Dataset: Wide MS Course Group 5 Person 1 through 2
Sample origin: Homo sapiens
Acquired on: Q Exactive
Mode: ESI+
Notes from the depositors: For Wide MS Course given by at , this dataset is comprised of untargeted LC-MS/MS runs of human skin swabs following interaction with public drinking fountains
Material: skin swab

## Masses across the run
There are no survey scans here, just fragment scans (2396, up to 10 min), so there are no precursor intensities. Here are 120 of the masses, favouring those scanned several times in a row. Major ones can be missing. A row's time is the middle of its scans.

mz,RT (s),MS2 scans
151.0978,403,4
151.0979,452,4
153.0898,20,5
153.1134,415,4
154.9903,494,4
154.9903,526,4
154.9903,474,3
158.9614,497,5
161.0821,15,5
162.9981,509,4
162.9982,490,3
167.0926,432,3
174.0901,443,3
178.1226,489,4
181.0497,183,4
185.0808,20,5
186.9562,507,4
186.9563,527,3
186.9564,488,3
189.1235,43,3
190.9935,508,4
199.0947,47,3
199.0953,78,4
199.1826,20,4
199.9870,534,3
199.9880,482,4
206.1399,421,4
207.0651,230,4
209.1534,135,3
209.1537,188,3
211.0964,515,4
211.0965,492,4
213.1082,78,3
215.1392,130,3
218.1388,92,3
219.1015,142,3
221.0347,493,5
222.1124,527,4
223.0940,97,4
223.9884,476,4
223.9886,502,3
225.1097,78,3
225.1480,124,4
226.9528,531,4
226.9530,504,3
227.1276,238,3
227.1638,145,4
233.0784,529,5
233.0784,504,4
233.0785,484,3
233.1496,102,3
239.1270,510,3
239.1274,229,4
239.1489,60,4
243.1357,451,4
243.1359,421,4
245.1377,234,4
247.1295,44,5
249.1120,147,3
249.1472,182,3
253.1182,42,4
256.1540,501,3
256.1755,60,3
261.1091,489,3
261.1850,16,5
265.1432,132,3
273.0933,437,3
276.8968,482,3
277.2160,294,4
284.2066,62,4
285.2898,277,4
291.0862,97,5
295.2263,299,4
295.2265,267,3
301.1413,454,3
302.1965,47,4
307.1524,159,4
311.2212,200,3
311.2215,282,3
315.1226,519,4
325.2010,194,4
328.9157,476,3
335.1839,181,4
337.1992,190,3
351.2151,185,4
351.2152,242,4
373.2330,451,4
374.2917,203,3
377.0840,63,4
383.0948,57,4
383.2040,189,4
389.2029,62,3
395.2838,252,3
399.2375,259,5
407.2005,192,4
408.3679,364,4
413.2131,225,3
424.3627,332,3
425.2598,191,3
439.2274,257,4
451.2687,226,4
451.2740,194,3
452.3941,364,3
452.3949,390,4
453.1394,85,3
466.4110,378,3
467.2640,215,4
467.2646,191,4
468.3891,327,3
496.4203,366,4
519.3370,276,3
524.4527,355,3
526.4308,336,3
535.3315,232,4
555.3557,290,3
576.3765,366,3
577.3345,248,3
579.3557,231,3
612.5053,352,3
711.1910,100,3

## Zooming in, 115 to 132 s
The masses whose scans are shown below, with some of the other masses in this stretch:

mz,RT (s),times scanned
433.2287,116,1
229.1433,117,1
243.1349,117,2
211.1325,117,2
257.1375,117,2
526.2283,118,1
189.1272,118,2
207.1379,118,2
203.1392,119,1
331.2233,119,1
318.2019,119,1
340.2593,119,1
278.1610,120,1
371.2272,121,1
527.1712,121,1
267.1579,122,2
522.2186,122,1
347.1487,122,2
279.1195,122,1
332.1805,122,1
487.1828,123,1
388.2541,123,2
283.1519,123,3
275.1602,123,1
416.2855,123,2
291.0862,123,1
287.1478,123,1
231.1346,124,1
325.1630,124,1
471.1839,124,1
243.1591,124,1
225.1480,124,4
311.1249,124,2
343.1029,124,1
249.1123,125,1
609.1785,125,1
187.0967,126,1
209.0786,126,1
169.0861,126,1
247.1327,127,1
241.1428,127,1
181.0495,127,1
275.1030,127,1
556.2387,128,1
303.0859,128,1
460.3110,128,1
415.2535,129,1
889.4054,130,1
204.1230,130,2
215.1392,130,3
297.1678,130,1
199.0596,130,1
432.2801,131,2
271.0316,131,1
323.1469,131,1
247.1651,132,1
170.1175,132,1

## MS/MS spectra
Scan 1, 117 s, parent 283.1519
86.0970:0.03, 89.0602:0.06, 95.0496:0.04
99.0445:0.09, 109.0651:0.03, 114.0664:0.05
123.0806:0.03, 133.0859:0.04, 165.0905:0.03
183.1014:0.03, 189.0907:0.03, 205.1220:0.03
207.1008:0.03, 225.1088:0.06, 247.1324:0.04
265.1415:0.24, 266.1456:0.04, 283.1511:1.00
Mass differences fit H2O to 265.1415. Low-mass fragments fit 99.0445 C5H7O2+, 89.0602 C4H9O2+, 86.0970 C5H12N+. Commonly read as 89.0602 (polyethylene glycol unit), though other structures fit. No formula scored well. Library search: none.

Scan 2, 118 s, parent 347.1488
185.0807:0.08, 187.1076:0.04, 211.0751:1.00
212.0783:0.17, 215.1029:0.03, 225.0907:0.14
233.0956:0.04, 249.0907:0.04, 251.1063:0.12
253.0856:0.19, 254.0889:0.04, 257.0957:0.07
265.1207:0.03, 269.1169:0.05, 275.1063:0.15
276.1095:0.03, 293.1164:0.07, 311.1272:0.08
Tentatively Oc1ccc2cc1-c1cc(ccc1O)CC(O)C(O)CC(O)C(O)C2 or a related isomer (C19H22O6, [M+H]+).
Possible structures for C19H22O6 [M+H]+ (probability):
  Oc1ccc2cc1-c1cc(ccc1O)CC(O)C(O)CC(O)C(O)C2, p=35%
  Oc1ccc2cc1-c1cc(ccc1O)CC(O)C(O)C(O)CC(O)C2, p=11%
  not listed, p=54%
Peaks:
  m/z 311.1272 C19H19O4+ (loss of 2 H2O)
  m/z 293.1164 C19H17O3+ (loss of 3 H2O)
  m/z 275.1063 C19H15O2+
  m/z 269.1169 C17H17O3+ (loss of C2H6O3)
  m/z 257.0957 C19H13O+
  m/z 253.0856 C16H13O3+
  m/z 251.1063 C17H15O2+
  m/z 225.0907 C15H13O2+
  m/z 211.0751 C14H11O2+
  m/z 185.0807 C9H13O4+

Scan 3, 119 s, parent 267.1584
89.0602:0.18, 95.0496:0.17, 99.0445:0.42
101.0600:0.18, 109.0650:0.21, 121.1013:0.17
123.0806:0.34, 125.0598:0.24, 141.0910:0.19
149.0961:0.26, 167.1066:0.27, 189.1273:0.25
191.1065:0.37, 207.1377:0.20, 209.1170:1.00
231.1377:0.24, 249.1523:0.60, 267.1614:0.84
Mass differences fit 2 H2O to 231.1377, C2H4O2 to 207.1377, C6H10O4 to 121.1013. Low-mass fragments fit 149.0961 C10H13O+, 141.0910 C8H13O2+, 125.0598 C7H9O2+, 121.1013 C9H13+, 109.0650 C7H9O+, 101.0600 C5H9O2+, 99.0445 C5H7O2+, 95.0496 C6H7O+, 89.0602 C4H9O2+. Commonly read as 89.0602 (polyethylene glycol unit), though other structures fit. No formula scored well. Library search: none.

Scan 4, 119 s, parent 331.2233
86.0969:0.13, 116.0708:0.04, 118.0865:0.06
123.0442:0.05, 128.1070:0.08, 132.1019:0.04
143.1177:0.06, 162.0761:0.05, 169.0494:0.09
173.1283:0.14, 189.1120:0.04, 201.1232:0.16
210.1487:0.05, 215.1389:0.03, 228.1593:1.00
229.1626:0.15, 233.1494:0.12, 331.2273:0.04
Ion formula probably C16H31N2O5+. The call may need more than this one scan.
Possible structures for C16H30N2O5 [M+H]+ (probability):
  NC(CCCCNC(=O)CCCCCCCCC(=O)O)C(=O)O (in silico), p=7%
  NCCCCC(NC(=O)CCCCCCCCC(=O)O)C(=O)O (in silico), p=5%
  not listed, p=88%
Peaks:
  m/z 233.1494 C10H21N2O4+ (loss of C6H10O)
  m/z 228.1593 C12H22NO3+
  m/z 210.1487 C12H20NO2+
  m/z 201.1232 C9H17N2O3+
  m/z 189.1120 C9H17O4+
  m/z 173.1283 C8H17N2O2+
  m/z 169.0494 C8H9O4+
  m/z 162.0761 C6H12NO4+
  m/z 143.1177 C7H15N2O+
  m/z 132.1019 C6H14NO2+
  m/z 128.1070 C7H14NO+
  m/z 123.0442 C7H7O2+
  m/z 118.0865 C5H12NO2+
  m/z 86.0969 C5H12N+

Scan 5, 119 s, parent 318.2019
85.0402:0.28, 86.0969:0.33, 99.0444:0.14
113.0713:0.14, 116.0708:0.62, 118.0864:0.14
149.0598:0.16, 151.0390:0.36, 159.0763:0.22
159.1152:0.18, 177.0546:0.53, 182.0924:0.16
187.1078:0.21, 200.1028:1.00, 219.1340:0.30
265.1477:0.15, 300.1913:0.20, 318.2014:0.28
Ion formula probably C14H28N3O5+. The call may need more than this one scan.
Peaks:
  m/z 318.2014 precursor
  m/z 300.1913 C14H26N3O4+ (loss of H2O)
  m/z 219.1340 C9H19N2O4+ (loss of C5H9NO)
  m/z 200.1028 C8H14N3O3+
  m/z 187.1078 C8H15N2O3+
  m/z 159.0763 C6H11N2O3+
  m/z 151.0390 C8H7O3+
  m/z 149.0598 C9H9O2+
  m/z 118.0864 C5H12NO2+
  m/z 116.0708 C5H10NO2+
  m/z 113.0713 C5H9N2O+
  m/z 99.0444 C5H7O2+
  m/z 86.0969 C5H12N+
  m/z 85.0402 C3H5N2O+

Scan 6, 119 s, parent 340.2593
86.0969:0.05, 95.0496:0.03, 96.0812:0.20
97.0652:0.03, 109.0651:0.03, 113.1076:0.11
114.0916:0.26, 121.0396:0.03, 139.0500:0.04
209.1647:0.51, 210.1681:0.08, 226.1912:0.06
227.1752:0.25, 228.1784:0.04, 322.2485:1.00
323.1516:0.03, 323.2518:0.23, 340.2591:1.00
Likely O=C1CCCCCNC(=O)CCCCCNC(=O)CCCCCN1 (C18H33N3O3, [M+H]+). Class: Lactams.
Possible structures for C18H33N3O3 [M+H]+ (probability):
  O=C1CCCCCNC(=O)CCCCCNC(=O)CCCCCN1, p=72%
  not listed, p=28%
Peaks:
  m/z 340.2591 precursor
  m/z 322.2485 C18H32N3O2+ (loss of H2O)
  m/z 227.1752 C12H23N2O2+
  m/z 226.1912 C12H24N3O+
  m/z 209.1647 C12H21N2O+
  m/z 114.0916 C6H12NO+
  m/z 113.1076 C6H13N2+
  m/z 96.0812 C6H10N+
  m/z 86.0969 C5H12N+

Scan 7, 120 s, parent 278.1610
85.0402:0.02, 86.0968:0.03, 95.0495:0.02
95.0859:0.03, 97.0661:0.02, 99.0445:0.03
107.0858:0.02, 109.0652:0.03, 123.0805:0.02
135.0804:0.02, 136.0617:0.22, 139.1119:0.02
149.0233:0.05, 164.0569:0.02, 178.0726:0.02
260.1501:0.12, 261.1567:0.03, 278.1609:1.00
Mass differences fit H2O to 260.1501. Ranked ion formulas (unconfirmed): C13H20N5O2+, score 0.71. The first would be C13H19N5O2 as [M+H]+. Assuming C13H20N5O2+: fragment formulas: 260.1501 C13H18N5O+, 178.0726 C7H8N5O+, 164.0569 C6H6N5O+, 139.1119 C9H15O+, 136.0617 C5H6N5+, 135.0804 C9H11O+, 109.0652 C7H9O+, 107.0858 C8H11+, 99.0445 C5H7O2+, 95.0859 C7H11+, 95.0495 C6H7O+, 86.0968 C5H12N+, 85.0402 C3H5N2O+. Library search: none.

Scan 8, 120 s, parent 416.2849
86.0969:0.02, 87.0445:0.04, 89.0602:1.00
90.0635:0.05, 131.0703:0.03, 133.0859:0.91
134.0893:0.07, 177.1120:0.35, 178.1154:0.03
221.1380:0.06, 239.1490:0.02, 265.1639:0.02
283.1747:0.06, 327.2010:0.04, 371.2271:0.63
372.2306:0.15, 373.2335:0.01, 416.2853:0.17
Likely formula C18H38O9 ([M+NH4]+, ion C18H42NO9+). Class: Organooxygen compounds.
Possible structures for C18H38O9 [M+NH4]+ (probability):
  3,6,9,12,15,18,21,24-octaoxahexacosan-1-ol, CCOCCOCCOCCOCCOCCOCCOCCOCCO, p=41%
  not listed, p=59%
Peaks:
  m/z 416.2853 precursor
  m/z 371.2271 C16H35O9+ (loss of C2H7N)
  m/z 283.1747 C12H27O7+
  m/z 221.1380 C10H21O5+
  m/z 177.1120 C8H17O4+
  m/z 133.0859 C6H13O3+
  m/z 89.0602 C4H9O2+

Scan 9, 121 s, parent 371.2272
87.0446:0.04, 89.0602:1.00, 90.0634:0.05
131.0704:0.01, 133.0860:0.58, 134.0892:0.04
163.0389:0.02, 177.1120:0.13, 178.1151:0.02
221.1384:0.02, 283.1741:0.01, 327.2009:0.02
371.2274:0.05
[M+H]+ of C16H34O9: Octaethylene glycol, OCCOCCOCCOCCOCCOCCOCCOCCO. Class: Organooxygen compounds.
Possible structures for C16H34O9 [M+H]+ (probability):
  Octaethylene glycol, OCCOCCOCCOCCOCCOCCOCCOCCO, p=92%
  not listed, p=8%
Peaks:
  m/z 371.2274 precursor
  m/z 177.1120 C8H17O4+ (*CCOCCOCCOCCO)
  m/z 133.0860 C6H13O3+ (*CCOCCOCCO)
  m/z 89.0602 C4H9O2+ (*CCOCCO)

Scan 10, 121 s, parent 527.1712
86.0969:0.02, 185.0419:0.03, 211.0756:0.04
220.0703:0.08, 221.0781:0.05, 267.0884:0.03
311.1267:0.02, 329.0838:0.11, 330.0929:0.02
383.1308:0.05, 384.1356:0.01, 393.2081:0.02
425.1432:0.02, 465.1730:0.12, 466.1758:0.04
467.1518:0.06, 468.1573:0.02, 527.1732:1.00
Mass differences fit C2H4O2 to 467.1518. Low-mass fragments fit 86.0969 C5H12N+. No formula scored well. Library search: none.

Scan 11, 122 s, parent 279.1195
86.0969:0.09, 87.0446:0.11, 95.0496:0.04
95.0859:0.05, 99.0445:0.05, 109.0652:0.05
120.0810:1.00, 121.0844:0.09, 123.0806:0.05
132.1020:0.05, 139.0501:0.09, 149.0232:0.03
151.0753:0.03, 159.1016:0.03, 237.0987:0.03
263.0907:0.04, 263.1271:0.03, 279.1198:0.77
Low-mass fragments fit 87.0446 C4H7O2+, 86.0969 C5H12N+. Ranked ion formulas (unconfirmed): C11H23N2O2S2+, score 0.14. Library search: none.

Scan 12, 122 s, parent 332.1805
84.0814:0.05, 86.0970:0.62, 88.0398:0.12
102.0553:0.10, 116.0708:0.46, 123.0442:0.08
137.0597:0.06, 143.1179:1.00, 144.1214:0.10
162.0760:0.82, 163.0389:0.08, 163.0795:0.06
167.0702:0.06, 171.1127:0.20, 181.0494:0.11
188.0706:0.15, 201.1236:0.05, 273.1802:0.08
Likely formula C14H25N3O6 ([M+H]+, ion C14H26N3O6+).
Peaks:
  m/z 273.1802 C13H25N2O4+ (loss of CHNO2)
  m/z 201.1236 C9H17N2O3+
  m/z 188.0706 C11H10NO2+
  m/z 181.0494 C9H9O4+
  m/z 171.1127 C8H15N2O2+
  m/z 167.0702 C9H11O3+
  m/z 163.0389 C9H7O3+
  m/z 162.0760 C6H12NO4+
  m/z 143.1179 C7H15N2O+
  m/z 137.0597 C8H9O2+
  m/z 123.0442 C7H7O2+
  m/z 116.0708 C5H10NO2+
  m/z 102.0553 C4H8NO2+
  m/z 88.0398 C3H6NO2+
  m/z 86.0970 C5H12N+
  m/z 84.0814 C5H10N+

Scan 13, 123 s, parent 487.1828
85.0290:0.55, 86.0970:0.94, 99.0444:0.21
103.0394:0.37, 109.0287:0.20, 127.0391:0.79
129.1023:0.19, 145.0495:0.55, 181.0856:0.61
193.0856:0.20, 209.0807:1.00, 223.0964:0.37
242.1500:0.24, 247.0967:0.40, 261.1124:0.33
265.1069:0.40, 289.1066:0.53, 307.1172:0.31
Low-mass fragments fit 129.1023 C6H13N2O+, 127.0391 C6H7O3+, 109.0287 C6H5O2+, 103.0394 C4H7O3+, 99.0444 C5H7O2+, 86.0970 C5H12N+, 85.0290 C4H5O2+. No formula scored well. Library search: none.

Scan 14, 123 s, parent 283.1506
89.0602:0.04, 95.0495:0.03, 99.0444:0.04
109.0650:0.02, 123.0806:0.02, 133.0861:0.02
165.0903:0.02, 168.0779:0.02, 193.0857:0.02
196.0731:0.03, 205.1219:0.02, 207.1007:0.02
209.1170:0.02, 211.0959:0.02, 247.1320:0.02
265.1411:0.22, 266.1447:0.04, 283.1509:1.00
Likely formula C13H24O5 ([M+Na]+, ion C13H24NaO5+).
Peaks:
  m/z 283.1509 precursor
  m/z 265.1411 C13H22NaO4+ (loss of H2O)
  m/z 209.1170 C12H17O3+
  m/z 205.1219 C13H17O2+
  m/z 165.0903 C10H13O2+
  m/z 133.0861 C6H13O3+
  m/z 109.0650 C7H9O+
  m/z 99.0444 C5H7O2+
  m/z 95.0495 C6H7O+
  m/z 89.0602 C4H9O2+

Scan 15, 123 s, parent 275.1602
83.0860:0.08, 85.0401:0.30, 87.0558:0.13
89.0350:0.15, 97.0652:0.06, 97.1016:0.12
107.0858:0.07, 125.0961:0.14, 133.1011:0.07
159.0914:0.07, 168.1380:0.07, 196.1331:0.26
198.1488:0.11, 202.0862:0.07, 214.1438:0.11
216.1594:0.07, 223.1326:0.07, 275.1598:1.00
Ranked ion formulas (unconfirmed): C12H23N2O5+, score 0.61. The first would be C12H22N2O5 as [M+H]+. Assuming C12H23N2O5+: fragments: 216.1594 C11H22NO3+, 214.1438 C11H20NO3+, 198.1488 C11H20NO2+, 196.1331 C11H18NO2+, 168.1380 C10H18NO+, 159.0914 C10H11N2+, 133.1011 C10H13+, 125.0961 C8H13O+, 107.0858 C8H11+, 97.1016 C7H13+, 97.0652 C6H9O+, 89.0350 C2H5N2O2+, 87.0558 C3H7N2O+, 85.0401 C3H5N2O+, 83.0860 C6H11+. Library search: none.

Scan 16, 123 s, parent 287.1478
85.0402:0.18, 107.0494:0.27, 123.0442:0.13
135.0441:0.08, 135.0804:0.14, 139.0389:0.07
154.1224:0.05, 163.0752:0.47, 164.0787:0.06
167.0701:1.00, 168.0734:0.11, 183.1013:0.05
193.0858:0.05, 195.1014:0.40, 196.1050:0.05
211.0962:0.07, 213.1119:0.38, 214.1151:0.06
Likely formula C14H22O6 ([M+H]+, ion C14H23O6+).
Possible structures for C14H22O6 [M+H]+ (probability):
  COc1cc(CCCO)cc(OC)c1OC(CO)CO, p=14%
  not listed, p=86%
Peaks:
  m/z 213.1119 C11H17O4+ (loss of C3H6O2)
  m/z 211.0962 C11H15O4+ (loss of C3H8O2)
  m/z 195.1014 C11H15O3+ (loss of C3H8O3)
  m/z 193.0858 C11H13O3+
  m/z 183.1013 C10H15O3+
  m/z 167.0701 C9H11O3+
  m/z 139.0389 C7H7O3+
  m/z 135.0804 C9H11O+
  m/z 135.0441 C8H7O2+
  m/z 123.0442 C7H7O2+
  m/z 107.0494 C7H7O+

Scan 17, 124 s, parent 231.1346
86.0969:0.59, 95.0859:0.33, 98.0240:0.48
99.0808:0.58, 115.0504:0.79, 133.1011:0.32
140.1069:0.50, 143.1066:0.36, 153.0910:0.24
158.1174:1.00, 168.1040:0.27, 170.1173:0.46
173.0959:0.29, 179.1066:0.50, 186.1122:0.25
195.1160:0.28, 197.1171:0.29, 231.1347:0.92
Mass differences fit CH3NO to 186.1122. Low-mass fragments fit 143.1066 C8H15O2+, 133.1011 C10H13+, 115.0504 C4H7N2O2+, 99.0808 C6H11O+, 98.0240 C4H4NO2+, 95.0859 C7H11+, 86.0969 C5H12N+. Commonly read as 86.0969 (leucine or isoleucine immonium), though other structures fit. Ranked ion formulas (unconfirmed): C10H19N2O4+, score 0.11. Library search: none.

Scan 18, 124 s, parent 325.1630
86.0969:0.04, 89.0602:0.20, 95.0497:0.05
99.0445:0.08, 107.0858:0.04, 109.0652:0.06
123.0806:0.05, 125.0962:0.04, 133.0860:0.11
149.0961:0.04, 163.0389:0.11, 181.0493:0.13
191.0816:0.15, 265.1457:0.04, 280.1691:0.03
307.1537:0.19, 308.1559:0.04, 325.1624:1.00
Mass differences fit H2O to 307.1537. Low-mass fragments fit 149.0961 C10H13O+, 133.0860 C6H13O3+, 125.0962 C8H13O+, 109.0652 C7H9O+, 107.0858 C8H11+, 99.0445 C5H7O2+, 95.0497 C6H7O+, 89.0602 C4H9O2+, 86.0969 C5H12N+. Commonly read as 133.0860 (polyethylene glycol unit), 89.0602 (polyethylene glycol unit), 86.0969 (leucine or isoleucine immonium), though other structures fit. No formula scored well. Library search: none.

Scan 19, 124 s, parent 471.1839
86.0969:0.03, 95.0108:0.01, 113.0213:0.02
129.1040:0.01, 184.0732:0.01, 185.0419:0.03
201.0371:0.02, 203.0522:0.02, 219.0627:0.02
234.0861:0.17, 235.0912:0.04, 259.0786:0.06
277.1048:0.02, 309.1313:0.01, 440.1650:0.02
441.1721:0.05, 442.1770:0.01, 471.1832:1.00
Mass differences fit CH2O to 441.1721. Low-mass fragments fit 86.0969 C5H12N+. No formula scored well. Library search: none.

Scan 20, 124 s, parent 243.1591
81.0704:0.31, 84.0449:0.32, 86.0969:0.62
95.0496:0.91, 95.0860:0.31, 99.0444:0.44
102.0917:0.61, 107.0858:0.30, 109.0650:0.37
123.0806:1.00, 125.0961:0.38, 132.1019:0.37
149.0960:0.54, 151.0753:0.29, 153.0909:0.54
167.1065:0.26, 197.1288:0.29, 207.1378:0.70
Mass differences fit 2 H2O to 207.1378. Low-mass fragments fit 125.0961 C8H13O+, 109.0650 C7H9O+, 107.0858 C8H11+, 99.0444 C5H7O2+, 95.0860 C7H11+, 95.0496 C6H7O+, 86.0969 C5H12N+, 81.0704 C6H9+. Commonly read as 86.0969 (leucine or isoleucine immonium), though other structures fit. No formula scored well. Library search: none.

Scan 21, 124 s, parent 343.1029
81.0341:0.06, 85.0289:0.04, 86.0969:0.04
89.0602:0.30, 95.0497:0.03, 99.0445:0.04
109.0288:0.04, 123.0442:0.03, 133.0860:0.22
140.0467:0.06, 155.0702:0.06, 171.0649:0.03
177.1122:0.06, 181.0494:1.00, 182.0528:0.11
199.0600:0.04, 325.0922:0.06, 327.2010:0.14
Tentatively COc1cc(C(=O)OCC2OC(O)C(O)C(O)C2O)cc(OC)c1O or a related isomer (C15H20O10, [M+H-H2O]+).
Possible structures for C15H20O10 [M+H-H2O]+ (probability):
  COc1cc(C(=O)OCC2OC(O)C(O)C(O)C2O)cc(OC)c1O, p=38%
  Benzoic acid + 1O, 2MeO, O-Hex, COc1cc(C(=O)OC2OC(CO)C(O)C(O)C2O)cc(OC)c1O, p=9%
  not listed, p=53%
Peaks:
  m/z 325.0922 C15H17O8+ (loss of H2O)
  m/z 181.0494 C9H9O4+
  m/z 155.0702 C8H11O3+
  m/z 133.0860 C6H13O3+
  m/z 89.0602 C4H9O2+
  m/z 81.0341 C5H5O+

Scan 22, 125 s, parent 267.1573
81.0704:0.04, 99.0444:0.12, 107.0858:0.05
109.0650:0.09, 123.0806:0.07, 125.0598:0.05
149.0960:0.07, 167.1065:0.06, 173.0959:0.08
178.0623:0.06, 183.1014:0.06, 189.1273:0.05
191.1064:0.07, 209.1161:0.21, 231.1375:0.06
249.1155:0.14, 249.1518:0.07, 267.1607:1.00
Likely formula C15H22O4 ([M+H]+, ion C15H23O4+). This scan alone may not settle the call.
Peaks:
  m/z 267.1607 precursor
  m/z 231.1375 C15H19O2+ (loss of 2 H2O)
  m/z 191.1064 C12H15O2+ (loss of C3H8O2)
  m/z 189.1273 C13H17O+ (loss of C2H6O3)
  m/z 183.1014 C10H15O3+ (loss of C5H8O)
  m/z 178.0623 C10H10O3+•
  m/z 173.0959 C12H13O+
  m/z 167.1065 C10H15O2+
  m/z 149.0960 C10H13O+
  m/z 125.0598 C7H9O2+
  m/z 109.0650 C7H9O+
  m/z 107.0858 C8H11+
  m/z 99.0444 C5H7O2+
  m/z 81.0704 C6H9+

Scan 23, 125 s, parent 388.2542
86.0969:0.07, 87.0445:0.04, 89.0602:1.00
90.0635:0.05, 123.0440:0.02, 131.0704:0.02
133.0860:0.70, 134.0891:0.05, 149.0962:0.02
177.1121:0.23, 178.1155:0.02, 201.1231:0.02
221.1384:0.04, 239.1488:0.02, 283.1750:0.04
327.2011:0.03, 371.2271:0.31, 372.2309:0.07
Elutes with scan 9, and together they fit one molecule, C16H34O9, as [M+H]+ there and [M+NH4]+ here. Likely Octaethylene glycol, OCCOCCOCCOCCOCCOCCOCCOCCO (C16H34O9, [M+NH4]+). Class: Organooxygen compounds.
Possible structures for C16H34O9 [M+NH4]+ (probability):
  Octaethylene glycol, OCCOCCOCCOCCOCCOCCOCCOCCO, p=89%
  not listed, p=11%
Peaks:
  m/z 371.2271 C16H35O9+ (loss of NH3)
  m/z 177.1121 C8H17O4+ (*CCOCCOCCOCCO)
  m/z 133.0860 C6H13O3+ (*CCOCCOCCO)
  m/z 89.0602 C4H9O2+ (*CCOCCO)

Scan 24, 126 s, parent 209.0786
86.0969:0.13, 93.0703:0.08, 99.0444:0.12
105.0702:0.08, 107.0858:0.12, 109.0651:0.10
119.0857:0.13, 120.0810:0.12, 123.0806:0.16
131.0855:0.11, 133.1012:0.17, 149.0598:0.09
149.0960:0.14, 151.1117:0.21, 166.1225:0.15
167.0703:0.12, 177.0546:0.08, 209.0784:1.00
Low-mass fragments fit 109.0651 C7H9O+, 107.0858 C8H11+, 99.0444 C5H7O2+, 93.0703 C7H9+. No formula scored well. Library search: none.

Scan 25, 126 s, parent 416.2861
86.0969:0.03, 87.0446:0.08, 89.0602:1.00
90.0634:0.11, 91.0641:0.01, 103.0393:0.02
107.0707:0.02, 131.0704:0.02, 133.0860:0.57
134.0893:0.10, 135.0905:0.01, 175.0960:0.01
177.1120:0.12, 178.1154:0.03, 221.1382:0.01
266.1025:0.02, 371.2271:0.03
Likely formula C18H38O9 ([M+NH4]+, ion C18H42NO9+). Class: Organooxygen compounds.
Possible structures for C18H38O9 [M+NH4]+ (probability):
  3,6,9,12,15,18,21,24-octaoxahexacosan-1-ol, CCOCCOCCOCCOCCOCCOCCOCCOCCO, p=41%
  not listed, p=59%
Peaks:
  m/z 177.1120 C8H17O4+
  m/z 133.0860 C6H13O3+
  m/z 89.0602 C4H9O2+
  m/z 87.0446 C4H7O2+

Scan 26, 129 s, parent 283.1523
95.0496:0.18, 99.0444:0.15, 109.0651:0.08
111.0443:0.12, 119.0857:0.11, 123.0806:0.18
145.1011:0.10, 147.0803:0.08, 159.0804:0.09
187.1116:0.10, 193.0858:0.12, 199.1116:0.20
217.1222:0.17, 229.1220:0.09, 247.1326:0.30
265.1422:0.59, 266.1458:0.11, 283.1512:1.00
Mass differences fit H2O to 265.1422. Low-mass fragments fit 145.1011 C11H13+, 119.0857 C9H11+, 99.0444 C5H7O2+. No formula scored well. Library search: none.

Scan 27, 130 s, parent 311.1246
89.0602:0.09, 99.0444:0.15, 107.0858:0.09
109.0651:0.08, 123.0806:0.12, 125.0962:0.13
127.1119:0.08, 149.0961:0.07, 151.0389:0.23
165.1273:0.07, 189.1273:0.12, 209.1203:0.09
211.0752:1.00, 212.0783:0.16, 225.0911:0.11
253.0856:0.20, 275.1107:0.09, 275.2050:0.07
Low-mass fragments fit 127.1119 C8H15O+, 125.0962 C8H13O+, 109.0651 C7H9O+, 107.0858 C8H11+, 99.0444 C5H7O2+, 89.0602 C4H9O2+. No formula scored well. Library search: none.

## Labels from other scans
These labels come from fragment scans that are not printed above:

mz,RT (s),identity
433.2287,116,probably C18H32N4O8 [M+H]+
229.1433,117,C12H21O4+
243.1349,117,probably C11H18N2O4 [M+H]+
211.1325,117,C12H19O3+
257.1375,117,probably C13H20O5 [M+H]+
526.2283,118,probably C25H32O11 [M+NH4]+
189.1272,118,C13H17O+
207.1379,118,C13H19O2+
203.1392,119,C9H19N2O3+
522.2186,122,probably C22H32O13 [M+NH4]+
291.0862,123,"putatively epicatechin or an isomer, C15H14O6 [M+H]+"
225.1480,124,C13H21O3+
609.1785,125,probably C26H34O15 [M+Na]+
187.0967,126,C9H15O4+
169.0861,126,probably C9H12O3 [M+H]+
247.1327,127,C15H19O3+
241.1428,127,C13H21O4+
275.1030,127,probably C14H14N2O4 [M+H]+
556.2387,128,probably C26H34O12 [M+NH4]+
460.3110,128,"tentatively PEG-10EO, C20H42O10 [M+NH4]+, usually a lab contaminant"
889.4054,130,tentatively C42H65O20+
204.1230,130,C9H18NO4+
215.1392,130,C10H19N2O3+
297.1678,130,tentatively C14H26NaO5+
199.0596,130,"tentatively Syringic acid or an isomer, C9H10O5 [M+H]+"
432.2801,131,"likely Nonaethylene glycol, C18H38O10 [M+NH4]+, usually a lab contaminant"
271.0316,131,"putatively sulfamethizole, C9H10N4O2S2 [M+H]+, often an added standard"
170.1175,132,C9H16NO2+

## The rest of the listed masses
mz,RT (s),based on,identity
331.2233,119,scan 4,tentatively C16H31N2O5+
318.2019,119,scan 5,tentatively C14H28N3O5+
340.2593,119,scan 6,"likely O=C1CCCCCNC(=O)CCCCCNC(=O)CCCCCN1, C18H33N3O3 [M+H]+, usually a lab contaminant"
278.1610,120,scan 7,no label
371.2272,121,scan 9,"Octaethylene glycol, C16H34O9 [M+H]+, usually a lab contaminant"
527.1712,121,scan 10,no label
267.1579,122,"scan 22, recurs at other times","probably C15H22O4 [M+H]+ (perhaps background, or a peak's tail)"
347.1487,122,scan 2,"tentatively Oc1ccc2cc1-c1cc(ccc1O)CC(O)C(O)CC(O)C(O)C2 or an isomer, C19H22O6 [M+H]+"
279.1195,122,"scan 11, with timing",probably [M+Na]+ of the molecule that gives 257.1375 (C13H20O5)
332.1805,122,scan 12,probably C14H25N3O6 [M+H]+
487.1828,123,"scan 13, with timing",probably [M+H-H2O]+ of the molecule that gives 522.2186 (C22H32O13)
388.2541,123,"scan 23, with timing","probably [M+NH4]+ of the molecule that gives 371.2272 (Octaethylene glycol), usually a lab contaminant"
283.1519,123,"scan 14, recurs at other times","probably C13H24O5 [M+Na]+ (perhaps background, or a peak's tail)"
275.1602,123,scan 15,no label
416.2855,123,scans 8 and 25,"probably C18H38O9 [M+NH4]+, in a PEG-type series, so probably a contaminant"
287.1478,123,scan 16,probably C14H22O6 [M+H]+
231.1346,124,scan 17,no label
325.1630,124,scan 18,no label
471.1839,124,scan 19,no label
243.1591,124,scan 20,no label
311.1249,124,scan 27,no label
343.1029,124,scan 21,"tentatively COc1cc(C(=O)OCC2OC(O)C(O)C(O)C2O)cc(OC)c1O or an isomer, C15H20O10 [M+H-H2O]+"
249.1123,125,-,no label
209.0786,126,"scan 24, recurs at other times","no label (perhaps background, or a peak's tail)"
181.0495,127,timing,probably [M+H-H2O]+ of the molecule that gives 199.0596 (tentatively Syringic acid or an isomer)
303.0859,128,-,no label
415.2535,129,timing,"probably [M+H]+ of the molecule that gives 432.2801 (likely Nonaethylene glycol), usually a lab contaminant"
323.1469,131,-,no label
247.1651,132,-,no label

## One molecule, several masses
- At 117 s, 2 masses probably come from one molecule, C13H20O5: 257.1375 [M+H]+ and 279.1195 [M+Na]+.
- At 121 s, 2 masses probably come from one molecule, Octaethylene glycol (C16H34O9), usually a lab contaminant: 371.2272 [M+H]+ and 388.2541 [M+NH4]+.
- At 122 s, 2 masses probably come from one molecule, C22H32O13: 522.2186 [M+NH4]+ and 487.1828 [M+H-H2O]+.
- At 130 s, 2 masses probably come from one molecule, tentatively Syringic acid or an isomer (C9H10O5): 199.0596 [M+H]+ and 181.0495 [M+H-H2O]+.
- At 131 s, 2 masses probably come from one molecule, likely Nonaethylene glycol (C18H38O10), usually a lab contaminant: 432.2801 [M+NH4]+ and 415.2535 [M+H]+.